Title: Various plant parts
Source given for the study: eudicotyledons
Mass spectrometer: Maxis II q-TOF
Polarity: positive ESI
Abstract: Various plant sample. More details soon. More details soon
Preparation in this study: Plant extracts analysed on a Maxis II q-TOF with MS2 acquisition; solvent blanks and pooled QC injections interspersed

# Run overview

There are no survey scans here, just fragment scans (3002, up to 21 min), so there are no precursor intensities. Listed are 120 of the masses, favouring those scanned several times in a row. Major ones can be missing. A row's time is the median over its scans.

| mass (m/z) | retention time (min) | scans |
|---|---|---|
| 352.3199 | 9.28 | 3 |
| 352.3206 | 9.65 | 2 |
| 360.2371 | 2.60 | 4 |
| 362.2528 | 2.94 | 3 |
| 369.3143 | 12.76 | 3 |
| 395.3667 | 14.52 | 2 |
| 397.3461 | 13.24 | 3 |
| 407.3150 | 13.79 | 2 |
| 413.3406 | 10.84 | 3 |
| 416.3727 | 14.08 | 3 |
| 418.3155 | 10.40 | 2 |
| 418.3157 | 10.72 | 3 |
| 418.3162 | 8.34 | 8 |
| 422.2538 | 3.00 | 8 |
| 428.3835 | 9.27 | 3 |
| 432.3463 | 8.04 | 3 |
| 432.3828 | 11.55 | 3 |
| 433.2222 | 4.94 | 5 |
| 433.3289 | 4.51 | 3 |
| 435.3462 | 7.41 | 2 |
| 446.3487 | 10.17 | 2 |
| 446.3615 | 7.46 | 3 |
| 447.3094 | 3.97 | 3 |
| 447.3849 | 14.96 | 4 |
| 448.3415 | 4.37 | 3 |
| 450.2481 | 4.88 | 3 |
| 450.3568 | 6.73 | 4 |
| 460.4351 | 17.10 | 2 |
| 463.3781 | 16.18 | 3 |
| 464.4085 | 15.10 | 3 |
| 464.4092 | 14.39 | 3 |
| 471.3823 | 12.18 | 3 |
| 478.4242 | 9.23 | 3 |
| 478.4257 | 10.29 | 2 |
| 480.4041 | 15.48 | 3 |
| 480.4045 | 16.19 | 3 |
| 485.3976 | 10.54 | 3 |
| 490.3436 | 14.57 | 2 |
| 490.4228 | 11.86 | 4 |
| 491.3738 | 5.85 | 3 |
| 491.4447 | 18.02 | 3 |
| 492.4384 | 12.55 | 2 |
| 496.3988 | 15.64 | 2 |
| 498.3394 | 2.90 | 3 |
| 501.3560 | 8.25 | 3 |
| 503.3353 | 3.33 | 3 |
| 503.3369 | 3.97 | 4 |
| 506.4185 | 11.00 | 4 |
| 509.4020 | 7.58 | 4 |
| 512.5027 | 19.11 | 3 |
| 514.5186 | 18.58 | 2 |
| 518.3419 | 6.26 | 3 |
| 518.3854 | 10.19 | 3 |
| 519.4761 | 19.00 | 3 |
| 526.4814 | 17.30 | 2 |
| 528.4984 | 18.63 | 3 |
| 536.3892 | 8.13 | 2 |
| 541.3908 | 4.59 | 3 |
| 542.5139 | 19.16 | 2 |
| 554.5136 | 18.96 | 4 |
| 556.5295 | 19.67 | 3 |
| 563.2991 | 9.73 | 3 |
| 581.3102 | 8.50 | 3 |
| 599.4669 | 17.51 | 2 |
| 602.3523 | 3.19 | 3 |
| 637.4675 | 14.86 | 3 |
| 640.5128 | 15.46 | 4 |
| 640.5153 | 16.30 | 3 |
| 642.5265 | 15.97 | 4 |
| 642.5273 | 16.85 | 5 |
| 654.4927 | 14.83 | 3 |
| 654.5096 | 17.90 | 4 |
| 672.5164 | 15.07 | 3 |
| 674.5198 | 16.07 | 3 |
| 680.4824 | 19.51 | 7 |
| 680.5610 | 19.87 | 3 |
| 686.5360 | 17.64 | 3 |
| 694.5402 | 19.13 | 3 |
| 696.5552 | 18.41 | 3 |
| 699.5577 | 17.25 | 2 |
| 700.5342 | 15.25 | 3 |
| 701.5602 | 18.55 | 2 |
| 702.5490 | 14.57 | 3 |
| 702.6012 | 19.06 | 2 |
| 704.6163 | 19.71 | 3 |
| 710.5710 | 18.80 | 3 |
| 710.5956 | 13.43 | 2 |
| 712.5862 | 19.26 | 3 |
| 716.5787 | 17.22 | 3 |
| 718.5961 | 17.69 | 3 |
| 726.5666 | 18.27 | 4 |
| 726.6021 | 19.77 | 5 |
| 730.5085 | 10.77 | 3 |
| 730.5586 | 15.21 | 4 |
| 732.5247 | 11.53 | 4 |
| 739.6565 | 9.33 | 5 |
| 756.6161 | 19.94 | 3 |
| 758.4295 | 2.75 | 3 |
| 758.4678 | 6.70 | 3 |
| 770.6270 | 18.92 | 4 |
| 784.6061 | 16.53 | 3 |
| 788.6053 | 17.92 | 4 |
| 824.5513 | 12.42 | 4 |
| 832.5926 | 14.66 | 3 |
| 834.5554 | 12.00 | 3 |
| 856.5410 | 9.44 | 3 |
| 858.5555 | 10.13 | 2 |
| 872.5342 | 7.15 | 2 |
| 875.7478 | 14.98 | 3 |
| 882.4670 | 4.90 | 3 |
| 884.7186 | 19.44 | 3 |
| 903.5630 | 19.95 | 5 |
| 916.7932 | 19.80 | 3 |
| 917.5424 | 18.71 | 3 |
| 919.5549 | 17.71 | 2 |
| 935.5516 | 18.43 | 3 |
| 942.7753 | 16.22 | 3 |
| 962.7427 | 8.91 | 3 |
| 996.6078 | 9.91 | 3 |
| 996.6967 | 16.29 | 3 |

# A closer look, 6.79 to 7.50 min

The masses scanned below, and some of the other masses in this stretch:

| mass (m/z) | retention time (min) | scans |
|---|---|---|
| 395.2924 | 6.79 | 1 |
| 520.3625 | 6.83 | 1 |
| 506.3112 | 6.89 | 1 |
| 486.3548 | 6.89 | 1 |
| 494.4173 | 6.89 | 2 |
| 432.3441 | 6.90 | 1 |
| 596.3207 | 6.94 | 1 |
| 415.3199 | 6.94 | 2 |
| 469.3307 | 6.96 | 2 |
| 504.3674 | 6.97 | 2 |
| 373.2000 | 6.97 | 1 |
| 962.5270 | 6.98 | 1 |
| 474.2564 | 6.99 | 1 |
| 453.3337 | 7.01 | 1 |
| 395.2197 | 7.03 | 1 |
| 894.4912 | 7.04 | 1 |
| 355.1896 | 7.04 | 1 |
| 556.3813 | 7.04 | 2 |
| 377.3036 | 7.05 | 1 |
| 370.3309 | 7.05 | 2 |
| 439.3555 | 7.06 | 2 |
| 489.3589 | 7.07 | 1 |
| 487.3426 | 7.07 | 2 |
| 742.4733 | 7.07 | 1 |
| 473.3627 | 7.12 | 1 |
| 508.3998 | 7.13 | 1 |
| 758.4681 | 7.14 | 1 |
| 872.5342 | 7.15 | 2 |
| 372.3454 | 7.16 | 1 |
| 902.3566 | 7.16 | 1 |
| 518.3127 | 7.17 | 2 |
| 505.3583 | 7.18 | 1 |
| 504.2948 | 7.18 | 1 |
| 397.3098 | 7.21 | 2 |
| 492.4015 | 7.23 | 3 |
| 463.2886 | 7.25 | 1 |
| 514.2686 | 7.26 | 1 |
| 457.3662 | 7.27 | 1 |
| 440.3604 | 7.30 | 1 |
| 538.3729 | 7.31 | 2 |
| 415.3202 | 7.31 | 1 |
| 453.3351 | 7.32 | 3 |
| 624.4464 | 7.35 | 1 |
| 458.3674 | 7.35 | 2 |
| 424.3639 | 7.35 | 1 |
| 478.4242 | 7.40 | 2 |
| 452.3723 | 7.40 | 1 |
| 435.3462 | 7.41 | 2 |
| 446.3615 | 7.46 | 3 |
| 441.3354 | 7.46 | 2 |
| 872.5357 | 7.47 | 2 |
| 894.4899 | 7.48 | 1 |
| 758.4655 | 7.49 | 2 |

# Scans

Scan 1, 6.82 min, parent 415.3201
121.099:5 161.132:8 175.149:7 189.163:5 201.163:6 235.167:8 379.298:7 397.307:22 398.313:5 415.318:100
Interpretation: Ion formula C27H43O3+; adduct and structure open.
Fragment ions: 189.163 C14H21+ | 201.163 C15H21+ | 235.167 C15H23O2+ | 379.298 C27H39O+ (loss of 2 H2O) | 397.307 C27H41O2+ (loss of H2O) | 415.318 precursor

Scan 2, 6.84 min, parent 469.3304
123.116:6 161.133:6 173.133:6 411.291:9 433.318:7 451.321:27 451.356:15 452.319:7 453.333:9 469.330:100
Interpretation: Ion formula C30H45O4+; adduct and structure open.
Candidates for C30H44O4 [M+H]+, with the chance of each: 0.16 3-oxoglycyrrhetinic acid, CC1(C(=O)O)CCC2(C)CCC3(C)C(=CC(=O)C4C5(C)CCC(=O)C(C)(C)C5CCC43C)C2C1 | 0.08 Ganoderic acid dm, CC(=CCCC(C)C1CCC2(C)C3=C(CCC12C)C1(C)CCC(=O)C(C)(C)C1CC3=O)C(=O)O | 0.76 none of these
Fragment ions: 173.133 C13H17+ | 411.291 C27H39O3+ (loss of C3H6O) | 451.321 C30H43O3+ (loss of H2O) | 469.330 precursor

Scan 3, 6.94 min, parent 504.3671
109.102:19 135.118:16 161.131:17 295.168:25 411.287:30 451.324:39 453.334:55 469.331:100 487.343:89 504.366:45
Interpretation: Ion C30H50NO5+, likely [M+NH4]+ of C30H46O5; structure open.
Fragment ions: 109.102 C8H13+ | 411.287 C27H39O3+ | 451.324 C30H43O3+ (loss of 2 H2O + NH3) | 469.331 C30H45O4+ (loss of H2O + NH3) | 487.343 C30H47O5+ (loss of NH3) | 504.366 precursor

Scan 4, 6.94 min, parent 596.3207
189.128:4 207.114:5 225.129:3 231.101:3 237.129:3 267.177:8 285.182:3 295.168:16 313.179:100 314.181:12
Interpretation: Tentative formulas, best first: C34H46NO8+ 0.20. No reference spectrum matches.

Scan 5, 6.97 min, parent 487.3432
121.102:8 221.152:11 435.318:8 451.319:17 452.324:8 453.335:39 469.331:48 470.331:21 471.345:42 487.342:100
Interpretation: Ion formula C30H47O5+; adduct and structure open.
Fragment ions: 221.152 C14H21O2+ | 451.319 C30H43O3+ (loss of 2 H2O) | 469.331 C30H45O4+ (loss of H2O) | 487.342 precursor

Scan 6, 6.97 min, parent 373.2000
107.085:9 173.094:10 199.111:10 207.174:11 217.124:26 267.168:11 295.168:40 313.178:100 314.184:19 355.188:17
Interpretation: Ion formula probably C22H29O5+.
Fragment ions: 107.085 C8H11+ | 173.094 C12H13O+ | 199.111 C14H15O+ | 207.174 C14H23O+ | 217.124 C14H17O2+ | 295.168 C20H23O2+ (loss of C2H6O3) | 313.178 C20H25O3+ (loss of C2H4O2) | 355.188 C22H27O4+ (loss of H2O)

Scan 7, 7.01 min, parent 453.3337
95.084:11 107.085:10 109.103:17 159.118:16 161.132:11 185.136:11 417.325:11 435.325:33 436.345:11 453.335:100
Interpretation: Ion formula C30H45O3+; adduct and structure open.
Fragment ions: 95.084 C7H11+ | 107.085 C8H11+ | 109.103 C8H13+ | 435.325 C30H43O2+ (loss of H2O) | 453.335 precursor

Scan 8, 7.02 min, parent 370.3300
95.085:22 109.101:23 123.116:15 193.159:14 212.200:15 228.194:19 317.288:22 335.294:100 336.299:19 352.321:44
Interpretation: Ion C22H44NO3+, likely [M+H]+ of C22H43NO3; structure open.
Fragment ions: 95.085 C7H11+ | 109.101 C8H13+ | 193.159 C13H21O+ | 212.200 C13H26NO+ | 228.194 C13H26NO2+ | 335.294 C22H39O2+ (loss of H2O + NH3) | 352.321 C22H42NO2+ (loss of H2O)

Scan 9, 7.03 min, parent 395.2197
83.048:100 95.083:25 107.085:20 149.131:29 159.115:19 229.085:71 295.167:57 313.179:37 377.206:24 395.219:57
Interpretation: Ion formula probably C25H31O4+.
Fragment ions: 83.048 C5H7O+ | 107.085 C8H11+ | 229.085 C14H13O3+ | 295.167 C20H23O2+ | 313.179 C20H25O3+ (loss of C5H6O) | 377.206 C25H29O3+ (loss of H2O) | 395.219 precursor

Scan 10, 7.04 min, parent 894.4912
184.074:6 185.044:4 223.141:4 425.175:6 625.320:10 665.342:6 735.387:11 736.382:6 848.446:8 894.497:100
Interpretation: Neutral losses: C2H6O to 848.446. Formula: undetermined. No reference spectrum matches.

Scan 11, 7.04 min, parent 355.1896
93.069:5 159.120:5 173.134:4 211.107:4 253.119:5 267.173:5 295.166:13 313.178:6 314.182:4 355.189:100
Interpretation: Ion formula probably C22H27O4+.
Fragment ions: 93.069 C7H9+ | 253.119 C17H17O2+ | 267.173 C19H23O+ (loss of C3H4O3) | 295.166 C20H23O2+ (loss of C2H4O2) | 313.178 C20H25O3+ (loss of C2H2O) | 355.189 precursor

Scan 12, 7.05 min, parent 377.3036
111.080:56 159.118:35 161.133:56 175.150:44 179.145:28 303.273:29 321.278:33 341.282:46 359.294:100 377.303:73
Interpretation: Ion formula C24H41O3+; adduct and structure open.
Fragment ions: 111.080 C7H11O+ | 179.145 C12H19O+ | 321.278 C21H37O2+ (loss of C3H4O) | 341.282 C24H37O+ (loss of 2 H2O) | 359.294 C24H39O2+ (loss of H2O) | 377.303 precursor

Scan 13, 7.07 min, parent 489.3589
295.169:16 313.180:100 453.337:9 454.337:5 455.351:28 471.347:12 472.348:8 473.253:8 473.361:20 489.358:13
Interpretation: Ion formula probably C30H49O5+. Much of the strong signal is not assigned to this ion.

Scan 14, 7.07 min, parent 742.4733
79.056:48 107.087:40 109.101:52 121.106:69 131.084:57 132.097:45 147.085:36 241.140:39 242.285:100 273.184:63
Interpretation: Ion formula probably C39H68NO12+.
Fragment ions: 79.056 C6H7+ | 107.087 C8H11+ | 109.101 C8H13+ | 131.084 C10H11+ | 241.140 C13H21O4+ | 242.285 C16H36N+ | 273.184 C18H25O2+

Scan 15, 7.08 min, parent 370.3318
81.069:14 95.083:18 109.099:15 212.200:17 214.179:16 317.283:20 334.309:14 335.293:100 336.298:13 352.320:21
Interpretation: Ion C22H44NO3+, likely [M+H]+ of C22H43NO3; structure open.
Fragment ions: 81.069 C6H9+ | 95.083 C7H11+ | 109.099 C8H13+ | 212.200 C13H26NO+ | 214.179 C12H24NO2+ | 317.283 C22H37O+ (loss of 2 H2O + NH3) | 334.309 C22H40NO+ (loss of 2 H2O) | 335.293 C22H39O2+ (loss of H2O + NH3) | 352.320 C22H42NO2+ (loss of H2O)

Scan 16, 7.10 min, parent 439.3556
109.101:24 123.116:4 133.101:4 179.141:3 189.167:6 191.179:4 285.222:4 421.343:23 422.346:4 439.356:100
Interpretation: Ion formula C30H47O2+; adduct and structure open.
Fragment ions: 109.101 C8H13+ | 179.141 C12H19O+ | 191.179 C14H23+ | 285.222 C20H29O+ | 421.343 C30H45O+ (loss of H2O) | 439.356 precursor

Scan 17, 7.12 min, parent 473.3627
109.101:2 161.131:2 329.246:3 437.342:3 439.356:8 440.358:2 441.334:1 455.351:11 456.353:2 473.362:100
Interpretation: Ion C30H49O4+, likely [M+H]+ of C30H48O4; structure open. Likely class: Prenol lipids.
Fragment ions: 109.101 C8H13+ | 329.246 C22H33O2+ | 437.342 C30H45O2+ (loss of 2 H2O) | 441.334 C29H45O3+ (loss of CH4O) | 455.351 C30H47O3+ (loss of H2O) | 473.362 precursor

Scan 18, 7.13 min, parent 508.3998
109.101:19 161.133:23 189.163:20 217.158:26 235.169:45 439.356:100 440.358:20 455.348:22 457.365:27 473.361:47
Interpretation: Ion C30H54NO5+, likely [M+NH4]+ of C30H50O5; structure open.
Fragment ions: 109.101 C8H13+ | 189.163 C14H21+ | 217.158 C15H21O+ | 235.169 C15H23O2+ | 455.348 C30H47O3+ (loss of 2 H2O + NH3) | 473.361 C30H49O4+ (loss of H2O + NH3)

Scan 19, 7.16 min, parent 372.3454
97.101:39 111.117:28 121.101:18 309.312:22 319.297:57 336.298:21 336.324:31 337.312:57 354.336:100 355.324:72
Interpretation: Ion C22H46NO3+, likely [M+H]+ of C22H45NO3; structure open.
Fragment ions: 97.101 C7H13+ | 111.117 C8H15+ | 309.312 C21H41O+ (loss of CH5NO2) | 319.297 C22H39O+ (loss of 2 H2O + NH3) | 336.324 C22H42NO+ (loss of 2 H2O) | 337.312 C22H41O2+ (loss of H2O + NH3) | 354.336 C22H44NO2+ (loss of H2O) | 355.324 C22H43O3+ (loss of NH3)

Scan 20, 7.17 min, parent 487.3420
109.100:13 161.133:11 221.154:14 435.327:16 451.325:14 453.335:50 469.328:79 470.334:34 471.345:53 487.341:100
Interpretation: Ion formula C30H47O5+; adduct and structure open.
Fragment ions: 109.100 C8H13+ | 221.154 C14H21O2+ | 451.325 C30H43O3+ (loss of 2 H2O) | 469.328 C30H45O4+ (loss of H2O) | 487.341 precursor

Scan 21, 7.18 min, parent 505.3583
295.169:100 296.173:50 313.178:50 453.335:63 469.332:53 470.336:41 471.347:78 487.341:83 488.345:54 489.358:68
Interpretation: Ion formula probably C30H49O6+. This ion alone may not settle the call.
Fragment ions: 469.332 C30H45O4+ (loss of 2 H2O) | 487.341 C30H47O5+ (loss of H2O)

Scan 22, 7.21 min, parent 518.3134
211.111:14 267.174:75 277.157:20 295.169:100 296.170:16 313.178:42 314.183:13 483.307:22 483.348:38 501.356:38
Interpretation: Formula: undetermined. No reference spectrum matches.

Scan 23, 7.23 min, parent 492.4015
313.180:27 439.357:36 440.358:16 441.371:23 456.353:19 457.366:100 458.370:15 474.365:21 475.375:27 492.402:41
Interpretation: Ion C30H54NO4+, likely [M+NH4]+ of C30H50O4; structure open.
Fragment ions: 439.357 C30H47O2+ (loss of 2 H2O + NH3) | 457.366 C30H49O3+ (loss of H2O + NH3) | 475.375 C30H51O4+ (loss of NH3) | 492.402 precursor

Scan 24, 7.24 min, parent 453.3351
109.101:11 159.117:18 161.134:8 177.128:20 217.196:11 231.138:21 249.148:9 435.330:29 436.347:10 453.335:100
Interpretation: Ion formula C30H45O3+; adduct and structure open. A better scan would help confirm this.
Fragment ions: 109.101 C8H13+ | 177.128 C12H17O+ | 217.196 C16H25+ | 231.138 C15H19O2+ | 249.148 C15H21O3+ | 435.330 C30H43O2+ (loss of H2O) | 453.335 precursor

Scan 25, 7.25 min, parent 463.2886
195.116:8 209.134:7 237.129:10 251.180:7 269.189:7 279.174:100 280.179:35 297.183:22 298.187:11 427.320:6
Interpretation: Ion formula probably C26H40NO6+. The selected precursor is its M+1 isotope peak.

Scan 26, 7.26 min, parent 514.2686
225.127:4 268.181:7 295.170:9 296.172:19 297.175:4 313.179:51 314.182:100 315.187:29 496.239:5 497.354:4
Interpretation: Tentative formulas, best first: C31H36N3O4+ 0.12. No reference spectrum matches.

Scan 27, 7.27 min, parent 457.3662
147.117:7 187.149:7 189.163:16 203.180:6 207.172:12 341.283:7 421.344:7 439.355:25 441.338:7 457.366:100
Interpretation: Ion formula C30H49O3+; adduct and structure open.
Fragment ions: 187.149 C14H19+ | 189.163 C14H21+ | 203.180 C15H23+ | 207.172 C14H23O+ | 341.283 C24H37O+ | 421.344 C30H45O+ (loss of 2 H2O) | 439.355 C30H47O2+ (loss of H2O) | 441.338 C29H45O3+ (loss of CH4) | 457.366 precursor

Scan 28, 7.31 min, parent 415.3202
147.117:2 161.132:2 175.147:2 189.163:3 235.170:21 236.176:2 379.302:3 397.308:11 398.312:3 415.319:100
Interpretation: Ion formula C27H43O3+; adduct and structure open.
Fragment ions: 189.163 C14H21+ | 235.170 C15H23O2+ | 379.302 C27H39O+ (loss of 2 H2O) | 397.308 C27H41O2+ (loss of H2O) | 415.319 precursor

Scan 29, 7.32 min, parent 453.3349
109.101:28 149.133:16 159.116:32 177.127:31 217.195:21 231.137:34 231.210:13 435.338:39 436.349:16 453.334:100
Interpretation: Ion formula C30H45O3+; adduct and structure open.
Fragment ions: 109.101 C8H13+ | 177.127 C12H17O+ | 217.195 C16H25+ | 231.137 C15H19O2+ | 231.210 C17H27+ | 453.334 precursor

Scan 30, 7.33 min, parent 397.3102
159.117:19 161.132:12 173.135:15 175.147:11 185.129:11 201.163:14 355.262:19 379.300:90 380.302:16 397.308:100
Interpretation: Ion formula C27H41O2+; adduct and structure open.
Fragment ions: 201.163 C15H21+ | 355.262 C24H35O2+ (loss of C3H6) | 379.300 C27H39O+ (loss of H2O) | 397.308 precursor

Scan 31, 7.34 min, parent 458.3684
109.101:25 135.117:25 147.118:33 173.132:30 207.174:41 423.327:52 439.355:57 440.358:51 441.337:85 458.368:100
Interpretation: Ion formula probably C30H49O3+. The selected precursor is its M+1 isotope peak.

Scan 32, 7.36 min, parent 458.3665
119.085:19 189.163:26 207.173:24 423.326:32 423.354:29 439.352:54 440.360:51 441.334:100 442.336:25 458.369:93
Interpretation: Ion formula probably C30H49O3+. The selected precursor is its M+1 isotope peak.

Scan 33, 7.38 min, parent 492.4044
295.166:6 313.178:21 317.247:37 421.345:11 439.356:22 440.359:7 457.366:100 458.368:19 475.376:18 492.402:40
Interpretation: Ion C30H54NO4+, likely [M+NH4]+ of C30H50O4; structure open.
Fragment ions: 317.247 C21H33O2+ | 421.345 C30H45O+ | 439.356 C30H47O2+ (loss of 2 H2O + NH3) | 457.366 C30H49O3+ (loss of H2O + NH3) | 475.376 C30H51O4+ (loss of NH3) | 492.402 precursor

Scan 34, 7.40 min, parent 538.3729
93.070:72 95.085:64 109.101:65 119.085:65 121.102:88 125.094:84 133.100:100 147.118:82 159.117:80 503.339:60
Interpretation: Ion formula probably C30H52NO7+. A better scan would help confirm this.
Fragment ions: 93.070 C7H9+ | 95.085 C7H11+ | 109.101 C8H13+ | 119.085 C9H11+ | 125.094 C8H13O+ | 503.339 C30H47O6+ (loss of H2O + NH3)

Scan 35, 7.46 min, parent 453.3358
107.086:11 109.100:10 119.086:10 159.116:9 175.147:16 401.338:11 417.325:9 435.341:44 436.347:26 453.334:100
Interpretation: Ion formula probably C30H45O3+.
Fragment ions: 107.086 C8H11+ | 109.100 C8H13+ | 119.086 C9H11+ | 453.334 precursor

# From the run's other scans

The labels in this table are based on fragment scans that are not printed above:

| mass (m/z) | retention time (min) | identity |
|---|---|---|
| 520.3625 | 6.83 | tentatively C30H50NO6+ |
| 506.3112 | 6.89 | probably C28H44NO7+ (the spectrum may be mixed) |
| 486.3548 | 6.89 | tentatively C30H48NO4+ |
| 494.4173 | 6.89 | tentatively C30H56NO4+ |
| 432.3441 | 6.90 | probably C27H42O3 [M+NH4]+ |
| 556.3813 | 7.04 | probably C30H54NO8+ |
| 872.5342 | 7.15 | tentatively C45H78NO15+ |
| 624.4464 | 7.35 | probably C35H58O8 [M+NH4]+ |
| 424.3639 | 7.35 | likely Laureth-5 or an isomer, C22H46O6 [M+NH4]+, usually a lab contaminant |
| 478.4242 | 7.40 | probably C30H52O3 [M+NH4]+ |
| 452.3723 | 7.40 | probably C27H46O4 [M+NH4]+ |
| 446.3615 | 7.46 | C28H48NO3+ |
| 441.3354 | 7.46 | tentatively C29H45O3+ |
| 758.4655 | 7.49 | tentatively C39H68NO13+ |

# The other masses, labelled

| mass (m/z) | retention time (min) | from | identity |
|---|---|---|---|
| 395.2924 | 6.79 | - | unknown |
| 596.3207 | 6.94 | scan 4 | unknown |
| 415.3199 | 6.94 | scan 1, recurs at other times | C27H43O3+ (perhaps background, or a peak's tail) |
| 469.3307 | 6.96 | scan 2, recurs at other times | C30H45O4+ (perhaps background, or a peak's tail) |
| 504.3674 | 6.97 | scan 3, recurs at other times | probably C30H46O5 [M+NH4]+ (perhaps background, or a peak's tail) |
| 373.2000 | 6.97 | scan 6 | tentatively C22H29O5+ |
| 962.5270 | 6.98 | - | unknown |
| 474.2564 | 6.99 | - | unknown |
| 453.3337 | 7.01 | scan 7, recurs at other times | C30H45O3+ (perhaps background, or a peak's tail) |
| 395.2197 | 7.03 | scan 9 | tentatively C25H31O4+ |
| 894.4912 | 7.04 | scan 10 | unknown |
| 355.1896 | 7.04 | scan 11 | tentatively C22H27O4+ |
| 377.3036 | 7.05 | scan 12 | C24H41O3+ |
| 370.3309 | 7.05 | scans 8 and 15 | probably C22H43NO3 [M+H]+ |
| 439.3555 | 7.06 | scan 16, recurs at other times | C30H47O2+ (perhaps background, or a peak's tail) |
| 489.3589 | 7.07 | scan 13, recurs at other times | tentatively C30H49O5+ (the spectrum may be mixed) (perhaps background, or a peak's tail) |
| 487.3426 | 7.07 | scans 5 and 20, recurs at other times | C30H47O5+ (perhaps background, or a peak's tail) |
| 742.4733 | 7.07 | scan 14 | tentatively C39H68NO12+ |
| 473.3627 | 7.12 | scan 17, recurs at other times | probably C30H48O4 [M+H]+ (perhaps background, or a peak's tail) |
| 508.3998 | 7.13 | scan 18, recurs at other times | probably C30H50O5 [M+NH4]+ (perhaps background, or a peak's tail) |
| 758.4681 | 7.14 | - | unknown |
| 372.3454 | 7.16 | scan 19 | probably C22H45NO3 [M+H]+ |
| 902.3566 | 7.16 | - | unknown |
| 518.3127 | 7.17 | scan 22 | unknown |
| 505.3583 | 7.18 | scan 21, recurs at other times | tentatively C30H49O6+ (perhaps background, or a peak's tail) |
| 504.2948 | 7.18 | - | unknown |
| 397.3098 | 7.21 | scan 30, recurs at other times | C27H41O2+ (perhaps background, or a peak's tail) |
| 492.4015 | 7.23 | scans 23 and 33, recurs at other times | probably C30H50O4 [M+NH4]+ (perhaps background, or a peak's tail) |
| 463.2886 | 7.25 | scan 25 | perhaps an isotope peak of C26H40NO6+ |
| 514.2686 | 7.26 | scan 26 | unknown |
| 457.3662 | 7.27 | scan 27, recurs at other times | C30H49O3+ (perhaps background, or a peak's tail) |
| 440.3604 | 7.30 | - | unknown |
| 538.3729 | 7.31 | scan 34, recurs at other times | tentatively C30H52NO7+ (perhaps background, or a peak's tail) |
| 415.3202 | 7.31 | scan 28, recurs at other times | C27H43O3+ (perhaps background, or a peak's tail) |
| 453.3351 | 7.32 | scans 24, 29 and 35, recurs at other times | probably C30H45O3+ (perhaps background, or a peak's tail) |
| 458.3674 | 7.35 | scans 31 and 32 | perhaps an isotope peak of C30H49O3+ |
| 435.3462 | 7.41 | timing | probably [M+H]+ of the molecule that gives 452.3723 (C27H46O4) |
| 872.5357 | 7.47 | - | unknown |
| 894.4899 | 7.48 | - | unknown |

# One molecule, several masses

- At 7.40 min, 2 masses probably come from one molecule, C27H46O4: 452.3723 [M+NH4]+ and 435.3462 [M+H]+.